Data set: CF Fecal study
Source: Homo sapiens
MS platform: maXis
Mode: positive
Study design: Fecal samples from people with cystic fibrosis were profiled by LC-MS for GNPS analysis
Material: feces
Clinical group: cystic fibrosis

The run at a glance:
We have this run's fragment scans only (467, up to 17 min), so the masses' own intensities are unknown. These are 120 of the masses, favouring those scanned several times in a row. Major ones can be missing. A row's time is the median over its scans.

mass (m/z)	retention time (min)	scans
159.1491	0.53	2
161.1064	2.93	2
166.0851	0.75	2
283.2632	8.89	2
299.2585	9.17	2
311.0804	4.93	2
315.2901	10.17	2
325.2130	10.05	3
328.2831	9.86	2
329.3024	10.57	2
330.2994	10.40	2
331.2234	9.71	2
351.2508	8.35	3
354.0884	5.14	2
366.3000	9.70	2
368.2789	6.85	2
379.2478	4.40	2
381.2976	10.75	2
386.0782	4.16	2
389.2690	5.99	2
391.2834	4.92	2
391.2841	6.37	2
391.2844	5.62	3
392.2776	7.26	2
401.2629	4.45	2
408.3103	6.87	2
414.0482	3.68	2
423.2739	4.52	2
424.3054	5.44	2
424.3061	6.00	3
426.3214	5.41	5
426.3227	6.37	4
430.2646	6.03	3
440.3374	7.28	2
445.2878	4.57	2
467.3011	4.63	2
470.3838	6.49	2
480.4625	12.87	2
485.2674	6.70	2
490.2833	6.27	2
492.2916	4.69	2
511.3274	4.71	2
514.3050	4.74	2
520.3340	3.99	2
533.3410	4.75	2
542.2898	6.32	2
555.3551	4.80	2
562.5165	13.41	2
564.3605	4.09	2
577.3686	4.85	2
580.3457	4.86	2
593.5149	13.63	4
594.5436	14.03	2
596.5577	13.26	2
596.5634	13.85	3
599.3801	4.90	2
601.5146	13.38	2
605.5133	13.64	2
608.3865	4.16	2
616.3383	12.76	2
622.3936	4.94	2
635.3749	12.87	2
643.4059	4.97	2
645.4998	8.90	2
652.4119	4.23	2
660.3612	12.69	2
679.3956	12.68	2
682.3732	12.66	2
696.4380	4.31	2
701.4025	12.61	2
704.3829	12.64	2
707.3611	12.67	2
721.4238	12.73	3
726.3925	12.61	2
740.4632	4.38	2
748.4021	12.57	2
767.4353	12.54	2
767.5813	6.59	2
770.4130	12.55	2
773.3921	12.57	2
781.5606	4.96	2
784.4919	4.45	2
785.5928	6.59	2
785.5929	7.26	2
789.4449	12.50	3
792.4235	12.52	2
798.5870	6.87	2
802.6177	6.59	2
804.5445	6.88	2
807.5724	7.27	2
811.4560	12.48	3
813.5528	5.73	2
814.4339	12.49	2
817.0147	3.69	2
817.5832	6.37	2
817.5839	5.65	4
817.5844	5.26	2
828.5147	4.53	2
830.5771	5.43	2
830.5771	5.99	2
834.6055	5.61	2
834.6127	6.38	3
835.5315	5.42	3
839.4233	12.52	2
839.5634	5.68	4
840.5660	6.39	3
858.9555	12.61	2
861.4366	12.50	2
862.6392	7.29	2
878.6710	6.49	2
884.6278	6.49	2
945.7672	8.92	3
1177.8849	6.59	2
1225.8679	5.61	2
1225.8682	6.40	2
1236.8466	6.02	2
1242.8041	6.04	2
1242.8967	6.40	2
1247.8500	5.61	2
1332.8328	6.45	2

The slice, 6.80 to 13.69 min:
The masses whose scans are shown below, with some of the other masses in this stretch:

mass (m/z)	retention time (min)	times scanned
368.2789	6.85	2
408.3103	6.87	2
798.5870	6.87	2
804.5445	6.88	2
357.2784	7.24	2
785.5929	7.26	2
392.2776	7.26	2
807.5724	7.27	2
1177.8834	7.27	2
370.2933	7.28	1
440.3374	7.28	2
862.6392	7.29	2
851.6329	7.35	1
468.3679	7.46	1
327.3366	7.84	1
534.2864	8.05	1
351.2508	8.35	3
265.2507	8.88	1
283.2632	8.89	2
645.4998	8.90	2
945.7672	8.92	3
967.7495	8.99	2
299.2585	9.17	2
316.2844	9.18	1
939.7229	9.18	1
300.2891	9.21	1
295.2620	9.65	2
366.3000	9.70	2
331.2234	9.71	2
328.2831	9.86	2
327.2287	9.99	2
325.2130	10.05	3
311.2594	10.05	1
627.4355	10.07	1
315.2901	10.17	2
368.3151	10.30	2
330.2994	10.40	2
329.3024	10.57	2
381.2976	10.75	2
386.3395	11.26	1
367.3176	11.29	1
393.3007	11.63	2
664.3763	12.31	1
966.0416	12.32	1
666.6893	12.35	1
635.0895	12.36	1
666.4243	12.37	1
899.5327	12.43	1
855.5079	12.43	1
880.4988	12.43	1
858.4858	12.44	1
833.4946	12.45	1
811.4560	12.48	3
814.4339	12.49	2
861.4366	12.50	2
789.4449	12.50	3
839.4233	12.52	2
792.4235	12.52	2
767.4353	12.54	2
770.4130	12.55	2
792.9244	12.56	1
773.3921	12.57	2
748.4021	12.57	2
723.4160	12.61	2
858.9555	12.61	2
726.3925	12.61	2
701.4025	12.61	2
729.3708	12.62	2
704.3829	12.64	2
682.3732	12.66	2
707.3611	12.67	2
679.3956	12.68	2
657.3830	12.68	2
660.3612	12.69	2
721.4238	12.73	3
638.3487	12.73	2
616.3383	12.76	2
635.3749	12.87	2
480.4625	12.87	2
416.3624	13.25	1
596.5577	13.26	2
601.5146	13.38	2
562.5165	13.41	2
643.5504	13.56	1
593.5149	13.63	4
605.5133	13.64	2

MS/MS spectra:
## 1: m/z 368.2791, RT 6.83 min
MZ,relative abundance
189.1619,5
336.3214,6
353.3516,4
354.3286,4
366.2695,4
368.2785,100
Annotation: Ion formula probably C21H38NO4+.

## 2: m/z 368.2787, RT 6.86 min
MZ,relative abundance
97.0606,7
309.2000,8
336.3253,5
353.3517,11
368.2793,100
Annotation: Ion formula probably C21H38NO4+. This scan alone may not settle the call.

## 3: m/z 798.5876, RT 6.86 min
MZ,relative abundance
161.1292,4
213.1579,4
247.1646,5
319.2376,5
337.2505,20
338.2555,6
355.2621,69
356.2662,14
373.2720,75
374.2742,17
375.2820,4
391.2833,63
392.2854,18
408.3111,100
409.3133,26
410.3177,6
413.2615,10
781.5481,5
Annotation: [2M+NH4]+ of C24H38O4; a weak lead is 3a,7k-chenodeoxy-cholic-acid, CC(CCC(=O)O)C1CCC2C3C(=O)CC4CC(O)CCC4(C)C3CCC12C or something close to it. (p = 0.63). Likely class: Steroids and steroid derivatives. Another ion of the same compound would help confirm this.
Peaks: 337.2505 C24H33O+; 355.2621 C24H35O2+; 373.2720 C24H37O3+; 391.2833 C24H39O4+; 408.3111 C24H42NO4+

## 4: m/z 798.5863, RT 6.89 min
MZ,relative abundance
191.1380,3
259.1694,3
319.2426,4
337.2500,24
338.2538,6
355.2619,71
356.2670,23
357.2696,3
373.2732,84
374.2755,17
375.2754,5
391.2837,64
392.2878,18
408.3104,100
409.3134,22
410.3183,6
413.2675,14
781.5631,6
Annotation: [2M+NH4]+ of C24H38O4; a weak lead is 3a,7k-chenodeoxy-cholic-acid, CC(CCC(=O)O)C1CCC2C3C(=O)CC4CC(O)CCC4(C)C3CCC12C or something close to it. (p = 0.63). Likely class: Steroids and steroid derivatives. Another ion of the same compound would help confirm this.
Peaks: 337.2500 C24H33O+; 355.2619 C24H35O2+; 373.2732 C24H37O3+; 391.2837 C24H39O4+; 408.3104 C24H42NO4+; 413.2675 C26H37O4+

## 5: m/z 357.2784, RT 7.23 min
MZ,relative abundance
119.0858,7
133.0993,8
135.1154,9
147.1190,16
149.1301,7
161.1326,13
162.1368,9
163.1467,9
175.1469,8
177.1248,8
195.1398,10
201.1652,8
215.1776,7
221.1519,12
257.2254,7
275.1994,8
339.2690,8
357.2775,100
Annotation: The ion is C24H37O2+.

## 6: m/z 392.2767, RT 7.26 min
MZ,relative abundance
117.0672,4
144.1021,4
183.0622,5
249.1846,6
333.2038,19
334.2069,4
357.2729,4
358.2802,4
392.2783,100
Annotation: Tentative formulas, best first: C23H38NO4+, score 0.10. Small ions: 144.1021 C7H14NO2+.

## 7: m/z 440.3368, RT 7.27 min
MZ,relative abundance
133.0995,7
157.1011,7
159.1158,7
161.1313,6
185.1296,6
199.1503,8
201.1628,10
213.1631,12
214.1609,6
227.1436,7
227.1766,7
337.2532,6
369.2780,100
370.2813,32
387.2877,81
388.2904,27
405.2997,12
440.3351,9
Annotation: [M+NH4]+ of C25H42O5; probably Cholic Acid, Methyl Ester, COC(=O)CCC(C)C1CCC2C3C(O)CC4CC(O)CCC4(C)C3CC(O)C12C or a near isomer. (p = 0.78). Likely class: Steroids and steroid derivatives.
Peaks: 133.0995 C10H13+; 157.1011 C12H13+; 159.1158 C12H15+; 161.1313 C12H17+; 201.1628 C15H21+; 213.1631 C16H21+; 227.1766 C17H23+; 369.2780 C25H37O2+; 387.2877 C25H39O3+ (loss of 2 H2O + NH3); 405.2997 C25H41O4+ (loss of H2O + NH3); 440.3351 C25H46NO5+ precursor

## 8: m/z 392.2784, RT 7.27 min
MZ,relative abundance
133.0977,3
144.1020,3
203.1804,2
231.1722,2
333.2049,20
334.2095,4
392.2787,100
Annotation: A weak lead: CAR 16:4, C23H37NO4, [M+H]+. (p = 0.61).
Peaks: 144.1020 C7H14NO2+; 231.1722 C16H23O+; 333.2049 C20H29O4+ (loss of C3H9N); 392.2787 C23H38NO4+ precursor

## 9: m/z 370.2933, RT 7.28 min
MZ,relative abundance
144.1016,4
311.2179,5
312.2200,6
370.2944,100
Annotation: Ion formula probably C21H40NO4+. (p = 0.82). Likely class: Fatty Acyls. Another ion of the same compound would help confirm this.
Peaks: 144.1016 C7H14NO2+; 311.2179 C18H31O4+ (loss of C3H9N); 370.2944 C21H40NO4+ precursor

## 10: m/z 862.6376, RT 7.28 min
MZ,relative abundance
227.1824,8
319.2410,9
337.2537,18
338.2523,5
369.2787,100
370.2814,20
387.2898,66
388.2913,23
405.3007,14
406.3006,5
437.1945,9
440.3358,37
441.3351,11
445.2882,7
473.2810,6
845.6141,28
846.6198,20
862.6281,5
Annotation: Appears at about the same time as scan 7, and the two masses fit one molecule, C25H42O5, as [M+NH4]+ there and [2M+NH4]+ here. [2M+NH4]+ of C25H42O5; probably Cholic Acid, Methyl Ester, COC(=O)CCC(C)C1CCC2C3C(O)CC4CC(O)CCC4(C)C3CC(O)C12C or a near isomer. Another ion of the same compound would help confirm this. (p = 0.72).
Peaks: 319.2410 C24H31+; 338.2523 C16H36NO6+; 369.2787 C25H37O2+; 405.3007 C28H39NO+•; 437.1945 C26H29O6+; 440.3358 C25H46NO5+; 441.3351 C29H45O3+; 445.2882 C34H37+; 473.2810 C35H37O+; 845.6141 C50H85O10+ (loss of NH3); 846.6198 C50H86O10+•; 862.6281 C50H88NO10+ precursor

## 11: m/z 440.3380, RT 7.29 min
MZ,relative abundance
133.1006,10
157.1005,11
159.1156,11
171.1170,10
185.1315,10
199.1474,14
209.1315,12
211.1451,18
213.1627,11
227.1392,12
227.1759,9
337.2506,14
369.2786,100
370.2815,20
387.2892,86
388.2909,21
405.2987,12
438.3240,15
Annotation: [M+NH4]+ of C25H42O5; probably Cholic Acid, Methyl Ester, COC(=O)CCC(C)C1CCC2C3C(O)CC4CC(O)CCC4(C)C3CC(O)C12C or a near isomer. (p = 0.77). Likely class: Steroids and steroid derivatives.
Peaks: 133.1006 C10H13+; 157.1005 C12H13+; 159.1156 C12H15+; 171.1170 C13H15+; 185.1315 C14H17+; 199.1474 C15H19+; 209.1315 C16H17+; 213.1627 C16H21+; 337.2506 C24H33O+; 369.2786 C25H37O2+; 387.2892 C25H39O3+ (loss of 2 H2O + NH3); 405.2987 C25H41O4+ (loss of H2O + NH3)

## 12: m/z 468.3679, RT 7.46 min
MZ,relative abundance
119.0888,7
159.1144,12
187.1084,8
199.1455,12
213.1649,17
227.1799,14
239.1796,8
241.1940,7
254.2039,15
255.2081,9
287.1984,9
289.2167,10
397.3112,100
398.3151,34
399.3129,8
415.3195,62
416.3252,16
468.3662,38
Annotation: Ion formula probably C27H50NO5+. The call may need more than this one scan.

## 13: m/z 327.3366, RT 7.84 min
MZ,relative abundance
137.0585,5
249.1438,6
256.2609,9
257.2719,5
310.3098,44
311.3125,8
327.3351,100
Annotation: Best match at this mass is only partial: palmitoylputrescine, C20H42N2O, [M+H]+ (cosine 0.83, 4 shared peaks). Tentative formulas, best first: C20H43N2O+, score 0.88. Top candidate: [M+H]+ of C20H42N2O. If C20H43N2O+: assigned ions: 310.3098 C20H40NO+, 256.2609 C16H34NO+. Losses from the precursor: NH3 to 310.3098.

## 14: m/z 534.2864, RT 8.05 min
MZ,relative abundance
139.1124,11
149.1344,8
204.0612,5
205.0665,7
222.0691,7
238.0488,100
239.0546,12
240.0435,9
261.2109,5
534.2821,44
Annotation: Tentative formulas, best first: C27H45NNaO6S+, score 0.08.

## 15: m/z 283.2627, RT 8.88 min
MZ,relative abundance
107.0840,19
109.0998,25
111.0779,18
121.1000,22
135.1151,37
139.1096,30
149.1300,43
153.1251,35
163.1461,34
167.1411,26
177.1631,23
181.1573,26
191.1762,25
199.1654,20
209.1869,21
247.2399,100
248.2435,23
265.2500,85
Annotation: Losses from the precursor: H2O to 265.2500, 2 H2O to 247.2399.

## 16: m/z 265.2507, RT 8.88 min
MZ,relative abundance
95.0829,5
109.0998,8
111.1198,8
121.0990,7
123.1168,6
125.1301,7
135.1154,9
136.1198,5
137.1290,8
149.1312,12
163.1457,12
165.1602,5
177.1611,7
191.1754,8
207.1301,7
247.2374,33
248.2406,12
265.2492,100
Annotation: Ion formula probably C18H33O+. Another ion of the same compound would help confirm this.

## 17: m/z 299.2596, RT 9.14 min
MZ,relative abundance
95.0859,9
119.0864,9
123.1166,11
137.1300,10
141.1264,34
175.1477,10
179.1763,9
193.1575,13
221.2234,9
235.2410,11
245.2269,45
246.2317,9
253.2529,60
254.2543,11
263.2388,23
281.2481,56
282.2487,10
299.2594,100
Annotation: Losses from the precursor: H2O to 281.2481, CH2O2 to 253.2529, 3 H2O to 245.2269, CH2O2 + H2O to 235.2410. Small ions: 123.1166 C9H15+, 95.0859 C7H11+.

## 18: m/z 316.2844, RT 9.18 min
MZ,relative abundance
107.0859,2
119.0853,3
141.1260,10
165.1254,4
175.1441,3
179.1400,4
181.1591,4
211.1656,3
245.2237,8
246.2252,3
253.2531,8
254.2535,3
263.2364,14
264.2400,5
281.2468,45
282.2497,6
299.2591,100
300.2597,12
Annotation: The ion is C18H38NO3+. Another ion of the same compound would help confirm this.

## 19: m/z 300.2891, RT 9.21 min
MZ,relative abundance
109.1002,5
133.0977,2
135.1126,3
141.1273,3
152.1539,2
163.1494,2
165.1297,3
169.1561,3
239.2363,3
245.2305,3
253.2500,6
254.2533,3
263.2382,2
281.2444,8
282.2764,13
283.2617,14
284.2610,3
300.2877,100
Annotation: [M+H]+ of C18H37NO2; probably Palmitoylethanolamide, CCCCCCCCCCCCCCCC(=O)NCCO or a near isomer. (p = 0.89).
Ranked candidates for C18H37NO2 [M+H]+: 38% Palmitoylethanolamide, CCCCCCCCCCCCCCCC(=O)NCCO; 62% none of these
Peaks: 109.1002 C8H13+; 141.1273 C9H17O+; 239.2363 C16H31O+ (loss of C2H7NO); 253.2500 C17H33O+ (loss of CH5NO); 282.2764 C18H36NO+ (loss of H2O); 283.2617 C18H35O2+ (loss of NH3); 300.2877 C18H38NO2+ precursor

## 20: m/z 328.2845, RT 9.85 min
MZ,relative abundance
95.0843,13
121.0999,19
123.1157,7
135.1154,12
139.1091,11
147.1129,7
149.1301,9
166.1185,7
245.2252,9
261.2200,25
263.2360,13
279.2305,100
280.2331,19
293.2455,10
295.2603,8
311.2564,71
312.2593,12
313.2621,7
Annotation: Likely the lipid FA 18:2;O methyl ester (C19H34O3, [M+NH4]+). (p = 0.73).
Peaks: 95.0843 C7H11+; 121.0999 C9H13+; 123.1157 C9H15+; 135.1154 C10H15+; 245.2252 C18H29+; 261.2200 C18H29O+; 263.2360 C18H31O+; 279.2305 C18H31O2+; 293.2455 C19H33O2+ (loss of H2O + NH3); 311.2564 C19H35O3+ (loss of NH3)

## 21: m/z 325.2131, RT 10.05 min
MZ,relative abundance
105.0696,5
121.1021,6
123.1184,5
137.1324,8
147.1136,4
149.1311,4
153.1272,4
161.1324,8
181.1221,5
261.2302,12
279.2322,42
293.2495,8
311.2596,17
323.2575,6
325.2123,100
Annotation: Small ions: 161.1324 C12H17+, 153.1272 C10H17O+, 149.1311 C11H17+, 137.1324 C10H17+, 105.0696 C8H9+.

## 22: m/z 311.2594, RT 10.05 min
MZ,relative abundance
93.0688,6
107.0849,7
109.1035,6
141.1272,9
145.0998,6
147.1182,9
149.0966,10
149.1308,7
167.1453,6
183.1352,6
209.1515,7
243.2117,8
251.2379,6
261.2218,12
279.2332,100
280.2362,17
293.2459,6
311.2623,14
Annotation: Ion formula probably C19H35O3+. The call may need more than this one scan.

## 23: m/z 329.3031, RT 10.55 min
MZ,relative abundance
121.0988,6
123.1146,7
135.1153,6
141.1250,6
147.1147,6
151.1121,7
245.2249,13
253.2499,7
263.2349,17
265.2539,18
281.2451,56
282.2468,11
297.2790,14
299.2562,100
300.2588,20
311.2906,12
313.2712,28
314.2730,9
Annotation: Tentative formulas, best first: C20H41O3+, score 0.78. Top candidate: [M+H]+ of C20H40O3. If C20H41O3+: assigned ions: 313.2712 C19H37O3+, 311.2906 C20H39O2+, 299.2562 C18H35O3+, 297.2790 C19H37O2+, 281.2451 C18H33O2+, 263.2349 C18H31O+, 253.2499 C17H33O+, 245.2249 C18H29+, 135.1153 C10H15+. Losses from the precursor: H2O to 311.2906.

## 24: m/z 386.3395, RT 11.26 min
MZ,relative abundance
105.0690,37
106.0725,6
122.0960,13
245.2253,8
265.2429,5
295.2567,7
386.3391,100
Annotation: A weak lead: FA 18:1 amide of phenethylamine, C26H43NO, [M+H]+. (p = 0.64).
Peaks: 105.0690 C8H9+; 122.0960 C8H12N+; 245.2253 C18H29+; 386.3391 C26H44NO+ precursor

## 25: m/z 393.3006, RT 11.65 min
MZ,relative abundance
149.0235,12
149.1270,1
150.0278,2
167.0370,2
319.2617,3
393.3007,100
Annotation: Ion formula probably C24H41O4+. (p = 0.90).
Ranked candidates for C24H40O4 [M+H]+: 10% CC1CCC(C(C)C)C(OC(=O)C=CC(=O)OC2CC(C)CCC2C(C)C)C1; 3% 12,12-diethoxydodec-1-enoxymethoxymethylbenzene, CCOC(CCCCCCCCCC=COCOCc1ccccc1)OCC; 87% none of these
Peaks: 149.0235 C8H5O3+; 319.2617 C21H35O2+ (loss of C3H6O2); 393.3007 C24H41O4+ precursor

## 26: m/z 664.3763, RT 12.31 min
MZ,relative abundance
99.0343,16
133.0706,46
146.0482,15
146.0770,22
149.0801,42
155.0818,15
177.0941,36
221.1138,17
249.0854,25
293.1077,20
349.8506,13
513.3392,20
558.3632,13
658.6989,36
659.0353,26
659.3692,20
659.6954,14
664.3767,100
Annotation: Unassigned.

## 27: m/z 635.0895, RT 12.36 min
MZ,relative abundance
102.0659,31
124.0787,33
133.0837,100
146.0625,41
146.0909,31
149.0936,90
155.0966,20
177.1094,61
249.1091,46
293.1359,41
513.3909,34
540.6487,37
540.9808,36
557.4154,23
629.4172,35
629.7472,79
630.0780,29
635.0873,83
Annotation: Small ions: 146.0909 C5H12N3O2+.

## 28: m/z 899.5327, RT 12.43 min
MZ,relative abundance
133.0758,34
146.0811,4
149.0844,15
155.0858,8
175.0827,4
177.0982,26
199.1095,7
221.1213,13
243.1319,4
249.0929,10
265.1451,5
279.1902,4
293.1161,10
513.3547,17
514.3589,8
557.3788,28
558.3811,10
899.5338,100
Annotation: Small ions: 146.0811 C6H12NO3+.

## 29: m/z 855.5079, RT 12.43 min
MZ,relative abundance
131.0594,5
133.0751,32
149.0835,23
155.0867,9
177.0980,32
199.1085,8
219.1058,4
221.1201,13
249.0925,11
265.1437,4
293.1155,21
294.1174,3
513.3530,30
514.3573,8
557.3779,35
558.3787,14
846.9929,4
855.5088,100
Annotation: Small ions: 133.0751 C8H9N2+, 131.0594 C8H7N2+.

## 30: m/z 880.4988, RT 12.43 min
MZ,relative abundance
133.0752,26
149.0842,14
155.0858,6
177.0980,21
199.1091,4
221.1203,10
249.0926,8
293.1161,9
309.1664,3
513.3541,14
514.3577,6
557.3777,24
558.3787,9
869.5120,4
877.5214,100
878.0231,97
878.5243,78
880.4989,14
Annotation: Small ions: 155.0858 C12H11+, 133.0752 C8H9N2+.

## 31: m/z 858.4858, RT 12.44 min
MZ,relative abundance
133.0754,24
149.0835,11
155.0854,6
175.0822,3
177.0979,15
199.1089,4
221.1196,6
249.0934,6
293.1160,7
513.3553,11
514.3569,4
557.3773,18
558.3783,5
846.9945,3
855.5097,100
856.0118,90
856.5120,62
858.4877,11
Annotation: Small ions: 155.0854 C12H11+, 133.0754 C8H9N2+.

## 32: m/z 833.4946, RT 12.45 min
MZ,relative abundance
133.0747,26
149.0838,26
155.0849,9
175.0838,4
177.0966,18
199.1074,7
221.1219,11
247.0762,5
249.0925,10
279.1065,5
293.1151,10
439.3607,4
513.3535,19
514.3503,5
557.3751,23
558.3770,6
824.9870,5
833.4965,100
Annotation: Small ions: 155.0849 C12H11+, 133.0747 C8H9N2+.

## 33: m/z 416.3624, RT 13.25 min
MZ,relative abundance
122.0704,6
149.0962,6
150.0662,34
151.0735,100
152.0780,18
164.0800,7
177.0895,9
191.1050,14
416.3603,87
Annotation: Tentative formulas, best first: C26H46N3O+, score 0.38. Small ions: 149.0962 C10H13O+.

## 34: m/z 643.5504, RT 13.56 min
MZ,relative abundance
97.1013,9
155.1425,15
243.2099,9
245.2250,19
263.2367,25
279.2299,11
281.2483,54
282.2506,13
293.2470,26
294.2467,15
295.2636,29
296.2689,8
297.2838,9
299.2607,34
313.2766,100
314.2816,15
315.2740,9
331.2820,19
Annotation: Ion formula probably C38H75O7+.

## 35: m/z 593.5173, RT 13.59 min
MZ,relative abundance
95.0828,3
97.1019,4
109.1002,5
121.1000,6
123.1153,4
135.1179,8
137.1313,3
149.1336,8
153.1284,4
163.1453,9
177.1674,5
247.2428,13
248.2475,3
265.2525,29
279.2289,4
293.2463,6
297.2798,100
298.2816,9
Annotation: Small ions: 121.1000 C9H13+, 109.1002 C8H13+.

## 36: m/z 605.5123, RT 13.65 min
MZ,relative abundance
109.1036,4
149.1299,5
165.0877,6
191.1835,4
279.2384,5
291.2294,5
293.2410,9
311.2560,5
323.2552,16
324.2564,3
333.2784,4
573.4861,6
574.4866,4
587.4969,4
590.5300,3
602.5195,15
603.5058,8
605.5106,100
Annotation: Ion formula probably C36H70NaO5+. Another ion of the same compound would help confirm this.

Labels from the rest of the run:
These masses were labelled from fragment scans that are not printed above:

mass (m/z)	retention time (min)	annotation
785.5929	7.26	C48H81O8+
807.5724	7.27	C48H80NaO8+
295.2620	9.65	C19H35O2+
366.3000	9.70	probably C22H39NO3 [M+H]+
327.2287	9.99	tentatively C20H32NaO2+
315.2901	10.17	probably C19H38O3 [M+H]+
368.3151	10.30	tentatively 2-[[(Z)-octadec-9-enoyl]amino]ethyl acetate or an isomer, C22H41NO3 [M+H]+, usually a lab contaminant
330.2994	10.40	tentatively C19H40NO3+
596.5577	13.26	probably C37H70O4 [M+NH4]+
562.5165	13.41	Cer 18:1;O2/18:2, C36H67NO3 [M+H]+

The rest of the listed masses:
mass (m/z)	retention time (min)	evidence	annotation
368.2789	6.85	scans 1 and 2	tentatively C21H38NO4+
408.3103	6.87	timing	probably [M+NH4]+ of the molecule that gives 798.5870 (tentatively 3a,7k-chenodeoxy-cholic-acid or an isomer)
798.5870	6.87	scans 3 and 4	tentatively 3a,7k-chenodeoxy-cholic-acid or an isomer, C24H38O4 [2M+NH4]+
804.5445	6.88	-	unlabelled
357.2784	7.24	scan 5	probably C24H37O2+
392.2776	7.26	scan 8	tentatively CAR 16:4, C23H37NO4 [M+H]+
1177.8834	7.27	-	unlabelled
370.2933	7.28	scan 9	tentatively C21H40NO4+
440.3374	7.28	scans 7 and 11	likely Cholic Acid, Methyl Ester or an isomer, C25H42O5 [M+NH4]+
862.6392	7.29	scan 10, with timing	probably [2M+NH4]+ of the molecule that gives 440.3374 (likely Cholic Acid, Methyl Ester or an isomer)
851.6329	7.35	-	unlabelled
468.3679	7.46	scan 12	tentatively C27H50NO5+
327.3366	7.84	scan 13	unlabelled
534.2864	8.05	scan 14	unlabelled
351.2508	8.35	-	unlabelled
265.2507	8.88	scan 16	tentatively C18H33O+
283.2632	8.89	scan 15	unlabelled
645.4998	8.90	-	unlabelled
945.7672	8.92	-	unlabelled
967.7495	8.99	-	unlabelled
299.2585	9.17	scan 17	unlabelled
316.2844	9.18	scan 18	probably C18H38NO3+
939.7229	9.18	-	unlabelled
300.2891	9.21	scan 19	likely Palmitoylethanolamide or an isomer, C18H37NO2 [M+H]+
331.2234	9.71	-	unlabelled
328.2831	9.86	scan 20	likely FA 18:2;O methyl ester, C19H34O3 [M+NH4]+
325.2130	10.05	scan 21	unlabelled
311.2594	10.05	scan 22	tentatively C19H35O3+
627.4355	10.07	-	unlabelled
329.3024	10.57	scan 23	unlabelled
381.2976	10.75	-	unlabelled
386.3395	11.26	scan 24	tentatively FA 18:1 amide of phenethylamine, C26H43NO [M+H]+
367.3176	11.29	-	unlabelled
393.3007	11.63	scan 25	tentatively C24H41O4+
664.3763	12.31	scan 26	unlabelled
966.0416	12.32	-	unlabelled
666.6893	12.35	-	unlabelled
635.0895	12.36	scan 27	unlabelled
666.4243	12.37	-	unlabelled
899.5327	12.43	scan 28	unlabelled
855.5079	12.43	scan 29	unlabelled
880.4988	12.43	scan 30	unlabelled
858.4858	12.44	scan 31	unlabelled
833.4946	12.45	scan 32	unlabelled
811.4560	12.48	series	probably an ethoxylated polymer, one of a series 44.026 Da apart in neutral mass
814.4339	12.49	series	probably an ethoxylated polymer, one of a series 44.026 Da apart in neutral mass
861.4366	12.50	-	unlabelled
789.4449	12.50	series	probably an ethoxylated polymer, one of a series 44.026 Da apart in neutral mass
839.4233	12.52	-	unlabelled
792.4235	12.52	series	probably an ethoxylated polymer, one of a series 44.026 Da apart in neutral mass
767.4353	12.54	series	probably an ethoxylated polymer, one of a series 44.026 Da apart in neutral mass
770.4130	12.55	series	probably an ethoxylated polymer, one of a series 44.026 Da apart in neutral mass
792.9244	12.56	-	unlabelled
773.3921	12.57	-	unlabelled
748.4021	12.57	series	probably an ethoxylated polymer, one of a series 44.026 Da apart in neutral mass
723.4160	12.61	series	probably an ethoxylated polymer, one of a series 44.026 Da apart in neutral mass
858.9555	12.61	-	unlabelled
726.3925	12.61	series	probably an ethoxylated polymer, one of a series 44.026 Da apart in neutral mass
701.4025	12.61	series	probably an ethoxylated polymer, one of a series 44.026 Da apart in neutral mass
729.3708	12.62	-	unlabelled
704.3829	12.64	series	probably an ethoxylated polymer, one of a series 44.026 Da apart in neutral mass
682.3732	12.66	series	probably an ethoxylated polymer, one of a series 44.026 Da apart in neutral mass
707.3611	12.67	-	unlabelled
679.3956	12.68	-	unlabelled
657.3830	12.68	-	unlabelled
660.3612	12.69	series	probably an ethoxylated polymer, one of a series 44.026 Da apart in neutral mass
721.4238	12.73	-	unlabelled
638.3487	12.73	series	probably an ethoxylated polymer, one of a series 44.026 Da apart in neutral mass
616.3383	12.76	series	probably an ethoxylated polymer, one of a series 44.026 Da apart in neutral mass
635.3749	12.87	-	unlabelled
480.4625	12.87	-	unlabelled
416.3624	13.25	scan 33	unlabelled
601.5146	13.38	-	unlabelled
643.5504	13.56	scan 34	tentatively C38H75O7+
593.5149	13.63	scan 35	unlabelled
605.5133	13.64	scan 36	tentatively C36H70NaO5+

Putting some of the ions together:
- At 6.87 min, 2 masses probably come from one molecule, tentatively 3a,7k-chenodeoxy-cholic-acid or an isomer (C24H38O4): 798.5870 [2M+NH4]+ and 408.3103 [M+NH4]+.
- At 7.28 min, 2 masses probably come from one molecule, likely Cholic Acid, Methyl Ester or an isomer (C25H42O5): 440.3374 [M+NH4]+ and 862.6392 [2M+NH4]+.